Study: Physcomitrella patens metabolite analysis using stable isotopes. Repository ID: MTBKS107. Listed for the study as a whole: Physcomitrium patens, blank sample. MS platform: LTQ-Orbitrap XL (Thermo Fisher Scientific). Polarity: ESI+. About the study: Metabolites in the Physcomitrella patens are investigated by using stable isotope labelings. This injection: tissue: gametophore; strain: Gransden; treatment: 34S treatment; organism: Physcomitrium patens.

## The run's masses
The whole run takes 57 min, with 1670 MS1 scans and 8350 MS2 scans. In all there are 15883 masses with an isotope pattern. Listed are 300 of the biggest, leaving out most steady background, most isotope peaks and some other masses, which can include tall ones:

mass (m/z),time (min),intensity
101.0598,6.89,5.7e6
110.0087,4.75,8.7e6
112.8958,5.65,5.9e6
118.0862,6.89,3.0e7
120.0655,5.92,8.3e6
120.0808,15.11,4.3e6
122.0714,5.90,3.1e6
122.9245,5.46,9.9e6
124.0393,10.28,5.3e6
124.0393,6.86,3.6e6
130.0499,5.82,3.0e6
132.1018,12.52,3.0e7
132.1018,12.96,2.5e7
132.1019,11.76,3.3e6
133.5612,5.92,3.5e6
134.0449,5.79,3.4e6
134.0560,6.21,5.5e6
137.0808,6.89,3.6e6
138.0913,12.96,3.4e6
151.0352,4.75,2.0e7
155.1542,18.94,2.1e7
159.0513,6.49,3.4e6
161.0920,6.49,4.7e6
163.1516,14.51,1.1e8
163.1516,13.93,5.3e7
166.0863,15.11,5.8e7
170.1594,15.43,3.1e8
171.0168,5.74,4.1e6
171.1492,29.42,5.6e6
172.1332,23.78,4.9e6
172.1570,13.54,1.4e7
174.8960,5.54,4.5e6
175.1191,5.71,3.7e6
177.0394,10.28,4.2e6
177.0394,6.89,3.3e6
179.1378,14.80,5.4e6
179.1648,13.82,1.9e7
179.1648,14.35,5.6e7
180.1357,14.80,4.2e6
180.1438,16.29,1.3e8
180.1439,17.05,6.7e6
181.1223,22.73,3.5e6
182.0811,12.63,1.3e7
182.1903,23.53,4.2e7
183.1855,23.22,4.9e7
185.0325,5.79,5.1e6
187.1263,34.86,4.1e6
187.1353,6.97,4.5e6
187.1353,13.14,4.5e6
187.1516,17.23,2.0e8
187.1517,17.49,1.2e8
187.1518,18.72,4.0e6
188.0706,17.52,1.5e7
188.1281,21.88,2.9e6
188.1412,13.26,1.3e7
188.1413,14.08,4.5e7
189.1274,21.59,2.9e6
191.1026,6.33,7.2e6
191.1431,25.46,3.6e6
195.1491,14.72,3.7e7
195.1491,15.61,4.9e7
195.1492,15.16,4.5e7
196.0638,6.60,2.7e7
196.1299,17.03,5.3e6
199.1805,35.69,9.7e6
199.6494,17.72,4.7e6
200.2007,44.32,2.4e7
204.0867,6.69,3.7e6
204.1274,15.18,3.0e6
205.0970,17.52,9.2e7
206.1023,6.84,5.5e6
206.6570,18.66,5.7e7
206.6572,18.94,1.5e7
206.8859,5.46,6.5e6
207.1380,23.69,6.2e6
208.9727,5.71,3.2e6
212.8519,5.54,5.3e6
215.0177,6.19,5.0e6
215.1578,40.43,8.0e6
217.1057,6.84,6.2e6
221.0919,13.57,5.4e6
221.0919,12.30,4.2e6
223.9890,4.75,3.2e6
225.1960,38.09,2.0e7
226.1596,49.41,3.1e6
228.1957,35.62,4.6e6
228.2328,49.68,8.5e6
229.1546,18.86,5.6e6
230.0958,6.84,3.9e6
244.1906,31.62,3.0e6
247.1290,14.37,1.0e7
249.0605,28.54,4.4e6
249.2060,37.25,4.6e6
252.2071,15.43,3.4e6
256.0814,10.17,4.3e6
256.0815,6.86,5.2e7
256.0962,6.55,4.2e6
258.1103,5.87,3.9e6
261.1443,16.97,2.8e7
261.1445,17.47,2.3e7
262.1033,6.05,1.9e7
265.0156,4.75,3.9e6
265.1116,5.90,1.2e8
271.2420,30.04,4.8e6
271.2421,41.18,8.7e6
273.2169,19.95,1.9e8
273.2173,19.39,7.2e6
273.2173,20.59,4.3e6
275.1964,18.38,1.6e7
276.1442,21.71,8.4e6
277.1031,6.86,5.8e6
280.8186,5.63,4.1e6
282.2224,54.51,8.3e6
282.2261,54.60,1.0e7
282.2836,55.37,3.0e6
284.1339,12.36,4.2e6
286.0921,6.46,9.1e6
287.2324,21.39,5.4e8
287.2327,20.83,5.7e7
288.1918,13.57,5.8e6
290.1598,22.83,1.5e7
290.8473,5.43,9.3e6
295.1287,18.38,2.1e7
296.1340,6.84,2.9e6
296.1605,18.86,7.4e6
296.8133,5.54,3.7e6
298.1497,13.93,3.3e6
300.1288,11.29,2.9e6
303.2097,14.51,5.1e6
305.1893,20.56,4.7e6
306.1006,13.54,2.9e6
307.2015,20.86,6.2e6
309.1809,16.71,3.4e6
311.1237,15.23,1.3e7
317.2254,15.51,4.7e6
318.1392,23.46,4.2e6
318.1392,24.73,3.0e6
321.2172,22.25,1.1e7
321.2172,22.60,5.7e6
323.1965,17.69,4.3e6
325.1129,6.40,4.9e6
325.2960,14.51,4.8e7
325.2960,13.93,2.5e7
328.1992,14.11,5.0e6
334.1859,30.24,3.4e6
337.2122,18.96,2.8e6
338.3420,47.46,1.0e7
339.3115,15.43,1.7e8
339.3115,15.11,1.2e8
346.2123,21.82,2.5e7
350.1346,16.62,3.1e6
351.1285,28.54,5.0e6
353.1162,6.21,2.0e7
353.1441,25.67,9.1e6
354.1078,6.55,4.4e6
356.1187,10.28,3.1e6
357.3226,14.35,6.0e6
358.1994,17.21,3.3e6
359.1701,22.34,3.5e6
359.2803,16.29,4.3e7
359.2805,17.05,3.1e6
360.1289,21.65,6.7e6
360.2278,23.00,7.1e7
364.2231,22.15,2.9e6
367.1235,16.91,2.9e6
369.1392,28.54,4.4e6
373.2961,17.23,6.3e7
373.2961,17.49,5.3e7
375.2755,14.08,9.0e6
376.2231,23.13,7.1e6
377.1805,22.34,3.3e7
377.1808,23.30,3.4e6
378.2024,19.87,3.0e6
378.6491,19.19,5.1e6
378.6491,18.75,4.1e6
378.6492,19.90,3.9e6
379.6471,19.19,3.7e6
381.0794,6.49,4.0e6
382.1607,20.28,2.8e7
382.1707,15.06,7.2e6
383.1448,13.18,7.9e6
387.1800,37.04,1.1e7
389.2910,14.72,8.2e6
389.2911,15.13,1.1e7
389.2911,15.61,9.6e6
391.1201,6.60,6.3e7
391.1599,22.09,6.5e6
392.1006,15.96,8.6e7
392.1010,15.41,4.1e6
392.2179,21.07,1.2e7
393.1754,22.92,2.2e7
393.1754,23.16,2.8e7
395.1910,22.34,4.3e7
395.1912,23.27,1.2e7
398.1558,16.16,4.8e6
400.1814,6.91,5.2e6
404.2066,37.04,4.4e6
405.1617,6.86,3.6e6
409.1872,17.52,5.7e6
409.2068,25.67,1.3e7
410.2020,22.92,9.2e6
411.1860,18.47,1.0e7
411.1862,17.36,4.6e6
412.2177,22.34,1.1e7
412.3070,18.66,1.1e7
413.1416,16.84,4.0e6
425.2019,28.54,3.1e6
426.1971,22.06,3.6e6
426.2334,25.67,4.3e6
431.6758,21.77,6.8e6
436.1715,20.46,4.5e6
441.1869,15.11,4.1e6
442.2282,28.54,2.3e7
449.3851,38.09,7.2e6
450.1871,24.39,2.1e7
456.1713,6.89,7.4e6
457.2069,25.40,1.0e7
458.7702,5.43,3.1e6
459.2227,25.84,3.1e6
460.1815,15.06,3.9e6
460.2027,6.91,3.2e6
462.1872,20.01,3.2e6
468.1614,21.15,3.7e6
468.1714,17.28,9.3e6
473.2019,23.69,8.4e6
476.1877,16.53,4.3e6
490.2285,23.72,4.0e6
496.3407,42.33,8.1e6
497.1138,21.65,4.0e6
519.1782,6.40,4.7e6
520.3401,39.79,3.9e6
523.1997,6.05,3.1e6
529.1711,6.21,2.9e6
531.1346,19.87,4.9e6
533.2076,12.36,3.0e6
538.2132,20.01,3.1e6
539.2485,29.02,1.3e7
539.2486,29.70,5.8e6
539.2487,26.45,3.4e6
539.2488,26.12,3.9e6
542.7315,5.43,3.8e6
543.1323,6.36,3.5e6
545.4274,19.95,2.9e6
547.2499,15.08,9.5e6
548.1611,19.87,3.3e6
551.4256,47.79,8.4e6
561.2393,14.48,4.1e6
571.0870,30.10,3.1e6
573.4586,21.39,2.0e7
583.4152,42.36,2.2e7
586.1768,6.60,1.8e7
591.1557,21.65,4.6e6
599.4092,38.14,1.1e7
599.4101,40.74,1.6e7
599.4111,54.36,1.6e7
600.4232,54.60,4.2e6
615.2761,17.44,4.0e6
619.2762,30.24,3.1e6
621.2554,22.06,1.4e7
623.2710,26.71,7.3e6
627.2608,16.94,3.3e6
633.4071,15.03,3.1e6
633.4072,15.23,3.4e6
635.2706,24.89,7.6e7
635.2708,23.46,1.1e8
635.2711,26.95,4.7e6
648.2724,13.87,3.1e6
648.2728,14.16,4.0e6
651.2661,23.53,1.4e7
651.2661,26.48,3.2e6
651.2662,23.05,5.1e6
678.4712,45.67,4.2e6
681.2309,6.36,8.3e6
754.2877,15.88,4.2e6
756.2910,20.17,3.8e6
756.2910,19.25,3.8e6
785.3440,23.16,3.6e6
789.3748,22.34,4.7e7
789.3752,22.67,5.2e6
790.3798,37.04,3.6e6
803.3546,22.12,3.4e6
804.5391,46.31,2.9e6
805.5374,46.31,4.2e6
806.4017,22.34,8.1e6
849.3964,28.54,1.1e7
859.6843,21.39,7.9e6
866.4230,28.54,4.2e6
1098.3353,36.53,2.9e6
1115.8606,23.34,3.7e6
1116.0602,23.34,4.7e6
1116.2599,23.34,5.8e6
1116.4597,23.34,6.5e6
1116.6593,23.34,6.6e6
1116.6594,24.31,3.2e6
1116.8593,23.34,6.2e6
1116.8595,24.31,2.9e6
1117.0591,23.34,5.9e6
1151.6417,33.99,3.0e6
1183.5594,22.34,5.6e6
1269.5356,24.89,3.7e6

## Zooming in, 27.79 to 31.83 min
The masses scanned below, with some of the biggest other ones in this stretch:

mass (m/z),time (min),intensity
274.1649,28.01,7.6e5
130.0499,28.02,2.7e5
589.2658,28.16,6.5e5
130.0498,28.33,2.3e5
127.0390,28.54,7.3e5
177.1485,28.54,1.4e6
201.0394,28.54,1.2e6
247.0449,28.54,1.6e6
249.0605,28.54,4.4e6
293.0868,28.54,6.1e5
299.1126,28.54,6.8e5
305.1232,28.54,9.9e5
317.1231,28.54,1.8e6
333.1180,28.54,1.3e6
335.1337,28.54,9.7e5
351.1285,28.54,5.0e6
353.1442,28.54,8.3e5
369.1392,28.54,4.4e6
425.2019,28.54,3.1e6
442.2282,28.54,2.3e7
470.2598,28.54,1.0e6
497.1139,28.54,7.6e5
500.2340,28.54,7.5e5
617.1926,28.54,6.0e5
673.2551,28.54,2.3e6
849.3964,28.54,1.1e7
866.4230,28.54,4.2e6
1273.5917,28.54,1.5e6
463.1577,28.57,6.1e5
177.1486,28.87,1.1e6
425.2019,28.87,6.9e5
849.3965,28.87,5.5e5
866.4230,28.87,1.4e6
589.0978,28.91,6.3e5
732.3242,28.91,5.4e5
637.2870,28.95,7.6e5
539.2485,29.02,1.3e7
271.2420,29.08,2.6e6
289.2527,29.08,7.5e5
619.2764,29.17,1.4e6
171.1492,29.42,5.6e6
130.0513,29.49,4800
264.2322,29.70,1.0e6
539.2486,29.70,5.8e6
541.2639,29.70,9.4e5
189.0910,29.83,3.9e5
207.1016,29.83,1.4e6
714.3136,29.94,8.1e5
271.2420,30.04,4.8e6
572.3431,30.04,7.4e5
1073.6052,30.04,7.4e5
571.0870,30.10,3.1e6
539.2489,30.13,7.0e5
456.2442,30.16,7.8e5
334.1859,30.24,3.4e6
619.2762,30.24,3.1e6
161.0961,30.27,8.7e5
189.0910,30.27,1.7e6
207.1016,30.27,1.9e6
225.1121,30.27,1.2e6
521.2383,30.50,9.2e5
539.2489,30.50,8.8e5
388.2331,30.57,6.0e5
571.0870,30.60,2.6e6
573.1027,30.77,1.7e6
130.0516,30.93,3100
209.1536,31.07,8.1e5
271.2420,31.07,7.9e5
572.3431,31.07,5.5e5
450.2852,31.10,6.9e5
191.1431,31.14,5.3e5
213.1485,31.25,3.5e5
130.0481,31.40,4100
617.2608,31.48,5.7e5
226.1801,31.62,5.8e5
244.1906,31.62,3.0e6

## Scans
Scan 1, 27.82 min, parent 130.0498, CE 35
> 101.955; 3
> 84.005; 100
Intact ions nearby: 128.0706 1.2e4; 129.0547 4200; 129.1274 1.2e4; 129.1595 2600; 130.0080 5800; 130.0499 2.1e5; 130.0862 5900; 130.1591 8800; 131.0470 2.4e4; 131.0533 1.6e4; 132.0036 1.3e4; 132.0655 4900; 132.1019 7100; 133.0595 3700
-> Best ion formula, uncertain: C5H8NO3+. Some main peaks are unassigned, so the spectrum may be mixed.

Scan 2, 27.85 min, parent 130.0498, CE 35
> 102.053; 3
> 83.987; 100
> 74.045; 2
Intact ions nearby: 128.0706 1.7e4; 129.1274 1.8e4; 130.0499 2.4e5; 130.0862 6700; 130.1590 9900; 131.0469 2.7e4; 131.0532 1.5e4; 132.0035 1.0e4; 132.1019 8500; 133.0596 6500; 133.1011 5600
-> Best ion formula, uncertain: C5H8NO3+. This scan alone may not settle the call. Some main peaks are unassigned, so the spectrum may be mixed.

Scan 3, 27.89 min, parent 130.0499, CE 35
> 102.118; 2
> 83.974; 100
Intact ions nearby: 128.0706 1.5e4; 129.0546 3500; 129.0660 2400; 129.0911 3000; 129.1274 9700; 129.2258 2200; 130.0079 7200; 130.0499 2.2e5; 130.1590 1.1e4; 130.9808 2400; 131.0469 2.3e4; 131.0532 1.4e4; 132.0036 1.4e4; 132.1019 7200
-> Best ion formula, uncertain: C5H8NO3+. This scan alone may not settle the call. Some main peaks are unassigned, so the spectrum may be mixed.

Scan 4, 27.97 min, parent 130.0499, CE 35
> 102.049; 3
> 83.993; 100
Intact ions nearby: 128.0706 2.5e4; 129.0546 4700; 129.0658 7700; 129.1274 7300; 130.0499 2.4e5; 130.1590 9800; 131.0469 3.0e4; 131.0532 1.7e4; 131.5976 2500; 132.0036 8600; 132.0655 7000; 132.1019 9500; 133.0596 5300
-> Best ion formula, uncertain: C5H8NO3+. This scan alone may not settle the call. Some main peaks are unassigned, so the spectrum may be mixed.

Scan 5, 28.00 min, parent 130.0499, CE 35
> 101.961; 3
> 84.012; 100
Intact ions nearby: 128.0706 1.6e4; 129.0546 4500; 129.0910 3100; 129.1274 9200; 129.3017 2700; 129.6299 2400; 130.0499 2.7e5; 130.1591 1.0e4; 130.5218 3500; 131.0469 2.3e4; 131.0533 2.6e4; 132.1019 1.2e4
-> Best ion formula, uncertain: C5H8NO3+. Some main peaks are unassigned, so the spectrum may be mixed.

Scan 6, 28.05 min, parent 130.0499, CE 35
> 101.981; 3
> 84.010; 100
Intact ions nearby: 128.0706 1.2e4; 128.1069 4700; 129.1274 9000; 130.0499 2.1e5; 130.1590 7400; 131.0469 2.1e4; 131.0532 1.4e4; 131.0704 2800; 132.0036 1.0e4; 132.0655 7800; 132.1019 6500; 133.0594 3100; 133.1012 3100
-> Best ion formula, uncertain: C5H8NO3+. This scan alone may not settle the call. Some main peaks are unassigned, so the spectrum may be mixed.

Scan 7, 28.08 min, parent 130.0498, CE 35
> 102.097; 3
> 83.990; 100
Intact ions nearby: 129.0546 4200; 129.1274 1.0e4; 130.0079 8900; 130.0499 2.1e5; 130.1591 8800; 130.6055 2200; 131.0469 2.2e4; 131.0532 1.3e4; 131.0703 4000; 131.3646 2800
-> Best ion formula, uncertain: C5H8NO3+. Some main peaks are unassigned, so the spectrum may be mixed.

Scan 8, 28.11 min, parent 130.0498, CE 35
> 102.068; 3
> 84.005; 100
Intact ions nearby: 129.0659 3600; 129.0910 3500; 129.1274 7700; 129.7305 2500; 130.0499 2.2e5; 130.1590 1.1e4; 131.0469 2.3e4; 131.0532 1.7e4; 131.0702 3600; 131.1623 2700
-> Best ion formula, uncertain: C5H8NO3+. This scan alone may not settle the call. Some main peaks are unassigned, so the spectrum may be mixed.

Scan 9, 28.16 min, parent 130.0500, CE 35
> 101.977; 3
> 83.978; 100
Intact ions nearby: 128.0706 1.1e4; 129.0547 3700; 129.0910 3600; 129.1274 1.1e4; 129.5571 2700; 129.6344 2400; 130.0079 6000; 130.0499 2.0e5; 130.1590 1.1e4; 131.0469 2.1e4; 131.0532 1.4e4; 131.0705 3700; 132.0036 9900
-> Best ion formula, uncertain: C5H8NO3+. Some main peaks are unassigned, so the spectrum may be mixed.

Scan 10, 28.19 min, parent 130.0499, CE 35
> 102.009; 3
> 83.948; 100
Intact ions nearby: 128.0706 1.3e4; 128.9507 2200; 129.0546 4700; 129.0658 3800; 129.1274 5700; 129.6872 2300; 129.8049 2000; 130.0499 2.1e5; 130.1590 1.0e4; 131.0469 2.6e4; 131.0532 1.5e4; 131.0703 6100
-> Best ion formula, uncertain: C5H8NO3+. Some main peaks are unassigned, so the spectrum may be mixed.

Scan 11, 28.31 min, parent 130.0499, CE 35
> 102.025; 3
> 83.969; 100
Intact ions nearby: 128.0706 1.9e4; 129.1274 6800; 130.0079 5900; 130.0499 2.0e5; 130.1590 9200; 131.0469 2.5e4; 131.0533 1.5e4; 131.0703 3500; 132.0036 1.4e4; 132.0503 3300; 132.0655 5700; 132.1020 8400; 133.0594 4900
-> Best ion formula, uncertain: C5H8NO3+. Some main peaks are unassigned, so the spectrum may be mixed.

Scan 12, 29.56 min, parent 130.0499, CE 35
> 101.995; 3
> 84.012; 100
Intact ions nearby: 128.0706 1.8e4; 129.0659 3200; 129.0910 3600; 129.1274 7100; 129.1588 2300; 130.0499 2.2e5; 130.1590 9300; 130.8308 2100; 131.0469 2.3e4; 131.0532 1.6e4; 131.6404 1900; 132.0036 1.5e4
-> Best ion formula, uncertain: C5H8NO3+. Some main peaks are unassigned, so the spectrum may be mixed.

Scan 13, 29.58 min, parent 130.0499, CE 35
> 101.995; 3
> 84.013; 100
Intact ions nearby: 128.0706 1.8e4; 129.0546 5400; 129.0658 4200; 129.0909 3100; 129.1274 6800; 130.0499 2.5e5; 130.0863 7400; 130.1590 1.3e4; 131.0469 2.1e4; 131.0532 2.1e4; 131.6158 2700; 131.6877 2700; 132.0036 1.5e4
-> Best ion formula, uncertain: C5H8NO3+. Some main peaks are unassigned, so the spectrum may be mixed.

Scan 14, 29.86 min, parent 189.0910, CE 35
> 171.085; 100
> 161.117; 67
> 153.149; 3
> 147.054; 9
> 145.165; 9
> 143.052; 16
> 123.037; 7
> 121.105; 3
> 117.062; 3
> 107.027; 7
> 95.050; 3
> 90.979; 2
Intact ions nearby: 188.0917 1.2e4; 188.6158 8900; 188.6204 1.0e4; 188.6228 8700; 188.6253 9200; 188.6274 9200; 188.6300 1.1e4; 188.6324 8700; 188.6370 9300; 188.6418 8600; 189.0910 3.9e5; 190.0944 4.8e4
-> Best ion formula, uncertain: C12H13O2+. This scan alone may not settle the call. Some main peaks are unassigned, so the spectrum may be mixed.

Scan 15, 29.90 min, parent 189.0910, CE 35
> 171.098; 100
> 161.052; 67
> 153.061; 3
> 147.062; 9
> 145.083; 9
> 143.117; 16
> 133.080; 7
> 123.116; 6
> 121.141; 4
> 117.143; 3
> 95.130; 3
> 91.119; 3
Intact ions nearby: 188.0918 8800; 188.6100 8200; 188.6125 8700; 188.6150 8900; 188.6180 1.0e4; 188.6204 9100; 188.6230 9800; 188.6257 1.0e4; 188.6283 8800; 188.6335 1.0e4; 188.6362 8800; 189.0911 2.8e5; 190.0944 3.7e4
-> Best ion formula, uncertain: C12H13O2+. This scan alone may not settle the call. Some main peaks are unassigned, so the spectrum may be mixed.

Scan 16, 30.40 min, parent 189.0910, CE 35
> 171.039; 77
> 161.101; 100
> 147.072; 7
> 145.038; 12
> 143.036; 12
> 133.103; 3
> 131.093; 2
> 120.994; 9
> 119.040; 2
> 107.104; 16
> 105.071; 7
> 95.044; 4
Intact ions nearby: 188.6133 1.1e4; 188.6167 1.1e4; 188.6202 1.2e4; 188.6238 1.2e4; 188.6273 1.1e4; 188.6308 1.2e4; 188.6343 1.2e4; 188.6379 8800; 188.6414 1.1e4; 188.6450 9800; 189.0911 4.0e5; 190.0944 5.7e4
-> Best ion formula, uncertain: C12H13O2+. The call may need more than this one scan. Some main peaks are unassigned, so the spectrum may be mixed.

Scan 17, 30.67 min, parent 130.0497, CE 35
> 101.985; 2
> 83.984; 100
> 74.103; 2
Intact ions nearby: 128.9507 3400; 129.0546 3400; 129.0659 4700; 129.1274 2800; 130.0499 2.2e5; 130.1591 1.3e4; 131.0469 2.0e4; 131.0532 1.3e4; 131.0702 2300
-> Best ion formula, uncertain: C5H8NO3+. (p = 0.70)

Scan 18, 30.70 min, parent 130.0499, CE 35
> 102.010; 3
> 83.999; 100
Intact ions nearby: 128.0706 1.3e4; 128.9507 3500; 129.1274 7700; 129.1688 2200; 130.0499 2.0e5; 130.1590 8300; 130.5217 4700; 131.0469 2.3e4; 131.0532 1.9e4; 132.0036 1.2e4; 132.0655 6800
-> Best ion formula, uncertain: C5H8NO3+. This scan alone may not settle the call. Some main peaks are unassigned, so the spectrum may be mixed.

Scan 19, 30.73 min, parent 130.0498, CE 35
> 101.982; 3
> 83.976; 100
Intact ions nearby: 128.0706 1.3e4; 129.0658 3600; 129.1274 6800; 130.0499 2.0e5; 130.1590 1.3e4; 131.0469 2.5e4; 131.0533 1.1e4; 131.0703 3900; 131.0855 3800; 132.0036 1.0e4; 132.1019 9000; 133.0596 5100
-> Best ion formula, uncertain: C5H8NO3+. This scan alone may not settle the call. Some main peaks are unassigned, so the spectrum may be mixed.

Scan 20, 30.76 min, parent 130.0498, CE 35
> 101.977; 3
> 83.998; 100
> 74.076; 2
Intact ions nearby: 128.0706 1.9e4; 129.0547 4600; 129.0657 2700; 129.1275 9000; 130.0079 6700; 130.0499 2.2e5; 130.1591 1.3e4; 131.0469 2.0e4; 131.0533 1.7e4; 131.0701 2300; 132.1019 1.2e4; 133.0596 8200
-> Best ion formula, uncertain: C5H8NO3+. This scan alone may not settle the call. Some main peaks are unassigned, so the spectrum may be mixed.

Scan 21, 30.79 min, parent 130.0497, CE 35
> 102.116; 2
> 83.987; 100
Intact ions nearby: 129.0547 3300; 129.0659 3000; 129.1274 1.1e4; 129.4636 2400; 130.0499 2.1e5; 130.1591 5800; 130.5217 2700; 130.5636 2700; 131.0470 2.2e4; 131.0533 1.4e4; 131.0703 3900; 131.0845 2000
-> Best ion formula, uncertain: C5H8NO3+. This scan alone may not settle the call. Some main peaks are unassigned, so the spectrum may be mixed.

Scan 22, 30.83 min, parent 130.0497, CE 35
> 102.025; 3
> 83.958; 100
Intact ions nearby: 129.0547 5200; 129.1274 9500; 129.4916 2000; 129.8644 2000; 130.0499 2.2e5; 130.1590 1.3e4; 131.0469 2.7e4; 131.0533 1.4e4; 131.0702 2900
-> Best ion formula, uncertain: C5H8NO3+. This scan alone may not settle the call. Some main peaks are unassigned, so the spectrum may be mixed.

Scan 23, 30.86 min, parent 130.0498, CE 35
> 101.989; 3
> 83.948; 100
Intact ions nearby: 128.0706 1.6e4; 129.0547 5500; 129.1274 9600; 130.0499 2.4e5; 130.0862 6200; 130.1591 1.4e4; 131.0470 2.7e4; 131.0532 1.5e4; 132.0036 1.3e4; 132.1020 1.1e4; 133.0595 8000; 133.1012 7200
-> Best ion formula, uncertain: C5H8NO3+. This scan alone may not settle the call. Some main peaks are unassigned, so the spectrum may be mixed.

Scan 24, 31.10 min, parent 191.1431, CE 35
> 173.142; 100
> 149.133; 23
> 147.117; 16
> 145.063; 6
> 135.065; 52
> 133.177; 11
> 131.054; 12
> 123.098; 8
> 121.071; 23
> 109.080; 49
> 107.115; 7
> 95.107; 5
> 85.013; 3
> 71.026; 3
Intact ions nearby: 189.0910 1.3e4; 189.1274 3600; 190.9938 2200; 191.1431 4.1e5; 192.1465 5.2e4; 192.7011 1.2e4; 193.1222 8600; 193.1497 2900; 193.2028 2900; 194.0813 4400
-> Best ion formula, uncertain: C13H19O+. The call may need more than this one scan. Some main peaks are unassigned, so the spectrum may be mixed.

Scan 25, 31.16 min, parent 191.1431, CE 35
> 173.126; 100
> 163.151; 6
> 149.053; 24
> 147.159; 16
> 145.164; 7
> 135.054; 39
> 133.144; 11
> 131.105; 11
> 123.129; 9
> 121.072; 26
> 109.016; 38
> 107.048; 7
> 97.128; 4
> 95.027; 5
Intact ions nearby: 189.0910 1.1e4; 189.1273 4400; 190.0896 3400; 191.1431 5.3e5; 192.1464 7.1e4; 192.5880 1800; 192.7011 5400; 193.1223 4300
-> Best ion formula, uncertain: C13H19O+. The call may need more than this one scan. Some main peaks are unassigned, so the spectrum may be mixed.

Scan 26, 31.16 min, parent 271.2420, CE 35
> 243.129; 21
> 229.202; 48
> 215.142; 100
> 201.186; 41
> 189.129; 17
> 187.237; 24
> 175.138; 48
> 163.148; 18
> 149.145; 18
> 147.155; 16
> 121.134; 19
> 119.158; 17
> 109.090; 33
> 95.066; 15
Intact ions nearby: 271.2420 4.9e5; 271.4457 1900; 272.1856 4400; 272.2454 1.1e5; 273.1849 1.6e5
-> Best ion formula, uncertain: C20H31+. The call may need more than this one scan. Some main peaks are unassigned, so the spectrum may be mixed.

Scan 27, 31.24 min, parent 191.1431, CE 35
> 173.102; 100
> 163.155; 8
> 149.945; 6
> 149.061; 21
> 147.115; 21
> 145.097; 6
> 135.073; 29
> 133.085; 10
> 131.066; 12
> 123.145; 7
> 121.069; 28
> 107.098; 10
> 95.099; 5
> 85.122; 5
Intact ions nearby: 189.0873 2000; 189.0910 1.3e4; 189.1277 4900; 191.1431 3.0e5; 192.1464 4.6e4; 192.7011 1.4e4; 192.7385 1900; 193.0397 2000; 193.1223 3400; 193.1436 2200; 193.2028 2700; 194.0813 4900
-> Best ion formula, uncertain: C13H19O+. The call may need more than this one scan. Some main peaks are unassigned, so the spectrum may be mixed.

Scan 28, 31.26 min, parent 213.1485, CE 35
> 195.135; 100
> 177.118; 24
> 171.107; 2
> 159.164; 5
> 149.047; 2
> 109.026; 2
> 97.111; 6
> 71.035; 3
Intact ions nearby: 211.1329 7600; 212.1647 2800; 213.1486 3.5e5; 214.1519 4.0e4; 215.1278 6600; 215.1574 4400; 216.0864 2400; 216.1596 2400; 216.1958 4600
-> Best ion formula, uncertain: C12H21O3+. This scan alone may not settle the call.

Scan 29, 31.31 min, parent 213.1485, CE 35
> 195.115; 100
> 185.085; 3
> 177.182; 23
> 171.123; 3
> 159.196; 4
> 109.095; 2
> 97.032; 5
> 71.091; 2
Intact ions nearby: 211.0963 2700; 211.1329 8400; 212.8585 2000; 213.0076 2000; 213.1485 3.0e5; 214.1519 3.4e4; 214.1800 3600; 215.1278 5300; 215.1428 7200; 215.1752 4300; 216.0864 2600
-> Best ion formula, uncertain: C12H21O3+. This scan alone may not settle the call. Some main peaks are unassigned, so the spectrum may be mixed.

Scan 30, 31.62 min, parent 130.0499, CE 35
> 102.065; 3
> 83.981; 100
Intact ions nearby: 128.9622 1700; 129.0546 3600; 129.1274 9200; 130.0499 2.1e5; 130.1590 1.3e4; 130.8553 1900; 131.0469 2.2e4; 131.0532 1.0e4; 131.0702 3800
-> Best ion formula, uncertain: C5H8NO3+. This scan alone may not settle the call. Some main peaks are unassigned, so the spectrum may be mixed.

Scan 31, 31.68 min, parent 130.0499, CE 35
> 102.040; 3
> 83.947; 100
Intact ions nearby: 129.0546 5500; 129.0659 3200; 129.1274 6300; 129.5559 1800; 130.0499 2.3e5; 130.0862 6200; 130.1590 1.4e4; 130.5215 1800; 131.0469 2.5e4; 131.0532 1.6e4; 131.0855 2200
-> Best ion formula, uncertain: C5H8NO3+. This scan alone may not settle the call. Some main peaks are unassigned, so the spectrum may be mixed.

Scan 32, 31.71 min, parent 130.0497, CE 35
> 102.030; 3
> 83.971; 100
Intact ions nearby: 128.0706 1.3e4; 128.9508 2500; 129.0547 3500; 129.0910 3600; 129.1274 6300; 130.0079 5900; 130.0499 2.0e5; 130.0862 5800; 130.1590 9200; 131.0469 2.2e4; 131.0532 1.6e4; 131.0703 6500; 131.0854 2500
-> Best ion formula, uncertain: C5H8NO3+. This scan alone may not settle the call. Some main peaks are unassigned, so the spectrum may be mixed.

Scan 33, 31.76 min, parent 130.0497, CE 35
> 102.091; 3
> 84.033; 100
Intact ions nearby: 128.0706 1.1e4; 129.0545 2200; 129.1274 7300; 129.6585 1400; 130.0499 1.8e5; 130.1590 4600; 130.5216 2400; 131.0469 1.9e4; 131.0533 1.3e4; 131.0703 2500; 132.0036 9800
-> Ion formula C5H8NO3+; adduct and structure open. This scan alone may not settle the call. Some main peaks are unassigned, so the spectrum may be mixed.

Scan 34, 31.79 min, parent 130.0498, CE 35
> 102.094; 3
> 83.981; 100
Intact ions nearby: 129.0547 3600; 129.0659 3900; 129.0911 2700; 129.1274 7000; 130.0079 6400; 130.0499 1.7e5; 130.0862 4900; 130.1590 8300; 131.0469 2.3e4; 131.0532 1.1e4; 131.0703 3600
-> Ion formula C5H8NO3+; adduct and structure open. This scan alone may not settle the call. Some main peaks are unassigned, so the spectrum may be mixed.

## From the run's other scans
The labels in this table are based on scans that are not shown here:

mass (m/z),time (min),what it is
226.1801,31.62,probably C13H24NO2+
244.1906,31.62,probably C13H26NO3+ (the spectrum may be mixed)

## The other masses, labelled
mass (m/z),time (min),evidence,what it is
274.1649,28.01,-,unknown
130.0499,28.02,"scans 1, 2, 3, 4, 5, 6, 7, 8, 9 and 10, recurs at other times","tentatively C5H8NO3+ (the spectrum may be mixed) (perhaps background, or a peak's tail)"
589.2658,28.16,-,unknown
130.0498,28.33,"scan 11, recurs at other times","tentatively C5H8NO3+ (the spectrum may be mixed) (perhaps background, or a peak's tail)"
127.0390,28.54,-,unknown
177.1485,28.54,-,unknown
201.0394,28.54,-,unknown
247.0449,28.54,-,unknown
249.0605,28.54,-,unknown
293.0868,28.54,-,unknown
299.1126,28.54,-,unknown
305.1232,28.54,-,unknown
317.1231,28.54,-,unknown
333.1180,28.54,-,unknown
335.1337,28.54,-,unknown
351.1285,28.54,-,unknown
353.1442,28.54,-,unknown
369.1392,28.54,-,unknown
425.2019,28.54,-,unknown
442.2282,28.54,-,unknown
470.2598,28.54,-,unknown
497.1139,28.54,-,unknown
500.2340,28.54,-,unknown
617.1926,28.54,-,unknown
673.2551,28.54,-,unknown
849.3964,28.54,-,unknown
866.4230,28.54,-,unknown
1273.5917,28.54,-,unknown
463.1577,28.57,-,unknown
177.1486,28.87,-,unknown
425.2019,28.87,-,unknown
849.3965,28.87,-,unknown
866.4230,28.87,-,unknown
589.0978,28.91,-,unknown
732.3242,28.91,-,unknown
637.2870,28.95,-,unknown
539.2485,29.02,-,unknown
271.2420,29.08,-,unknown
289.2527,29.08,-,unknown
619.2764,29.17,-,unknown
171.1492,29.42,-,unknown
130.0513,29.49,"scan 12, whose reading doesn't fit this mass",unknown
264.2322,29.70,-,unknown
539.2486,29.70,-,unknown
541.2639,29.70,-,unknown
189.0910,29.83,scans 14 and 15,tentatively C12H13O2+ (the spectrum may be mixed)
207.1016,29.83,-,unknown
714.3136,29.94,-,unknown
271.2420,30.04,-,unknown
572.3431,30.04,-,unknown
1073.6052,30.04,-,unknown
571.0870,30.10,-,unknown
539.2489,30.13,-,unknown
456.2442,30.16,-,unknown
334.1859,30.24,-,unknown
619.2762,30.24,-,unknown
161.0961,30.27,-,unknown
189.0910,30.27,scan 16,tentatively C12H13O2+ (the spectrum may be mixed)
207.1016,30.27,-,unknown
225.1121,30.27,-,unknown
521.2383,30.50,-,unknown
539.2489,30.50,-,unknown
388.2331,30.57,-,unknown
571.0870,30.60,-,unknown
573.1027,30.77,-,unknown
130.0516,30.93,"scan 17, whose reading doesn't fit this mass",unknown
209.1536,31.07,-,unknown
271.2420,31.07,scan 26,tentatively C20H31+ (the spectrum may be mixed)
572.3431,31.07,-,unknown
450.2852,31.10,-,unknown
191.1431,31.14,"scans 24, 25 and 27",tentatively C13H19O+ (the spectrum may be mixed)
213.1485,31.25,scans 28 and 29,tentatively C12H21O3+
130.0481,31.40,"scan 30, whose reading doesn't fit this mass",unknown
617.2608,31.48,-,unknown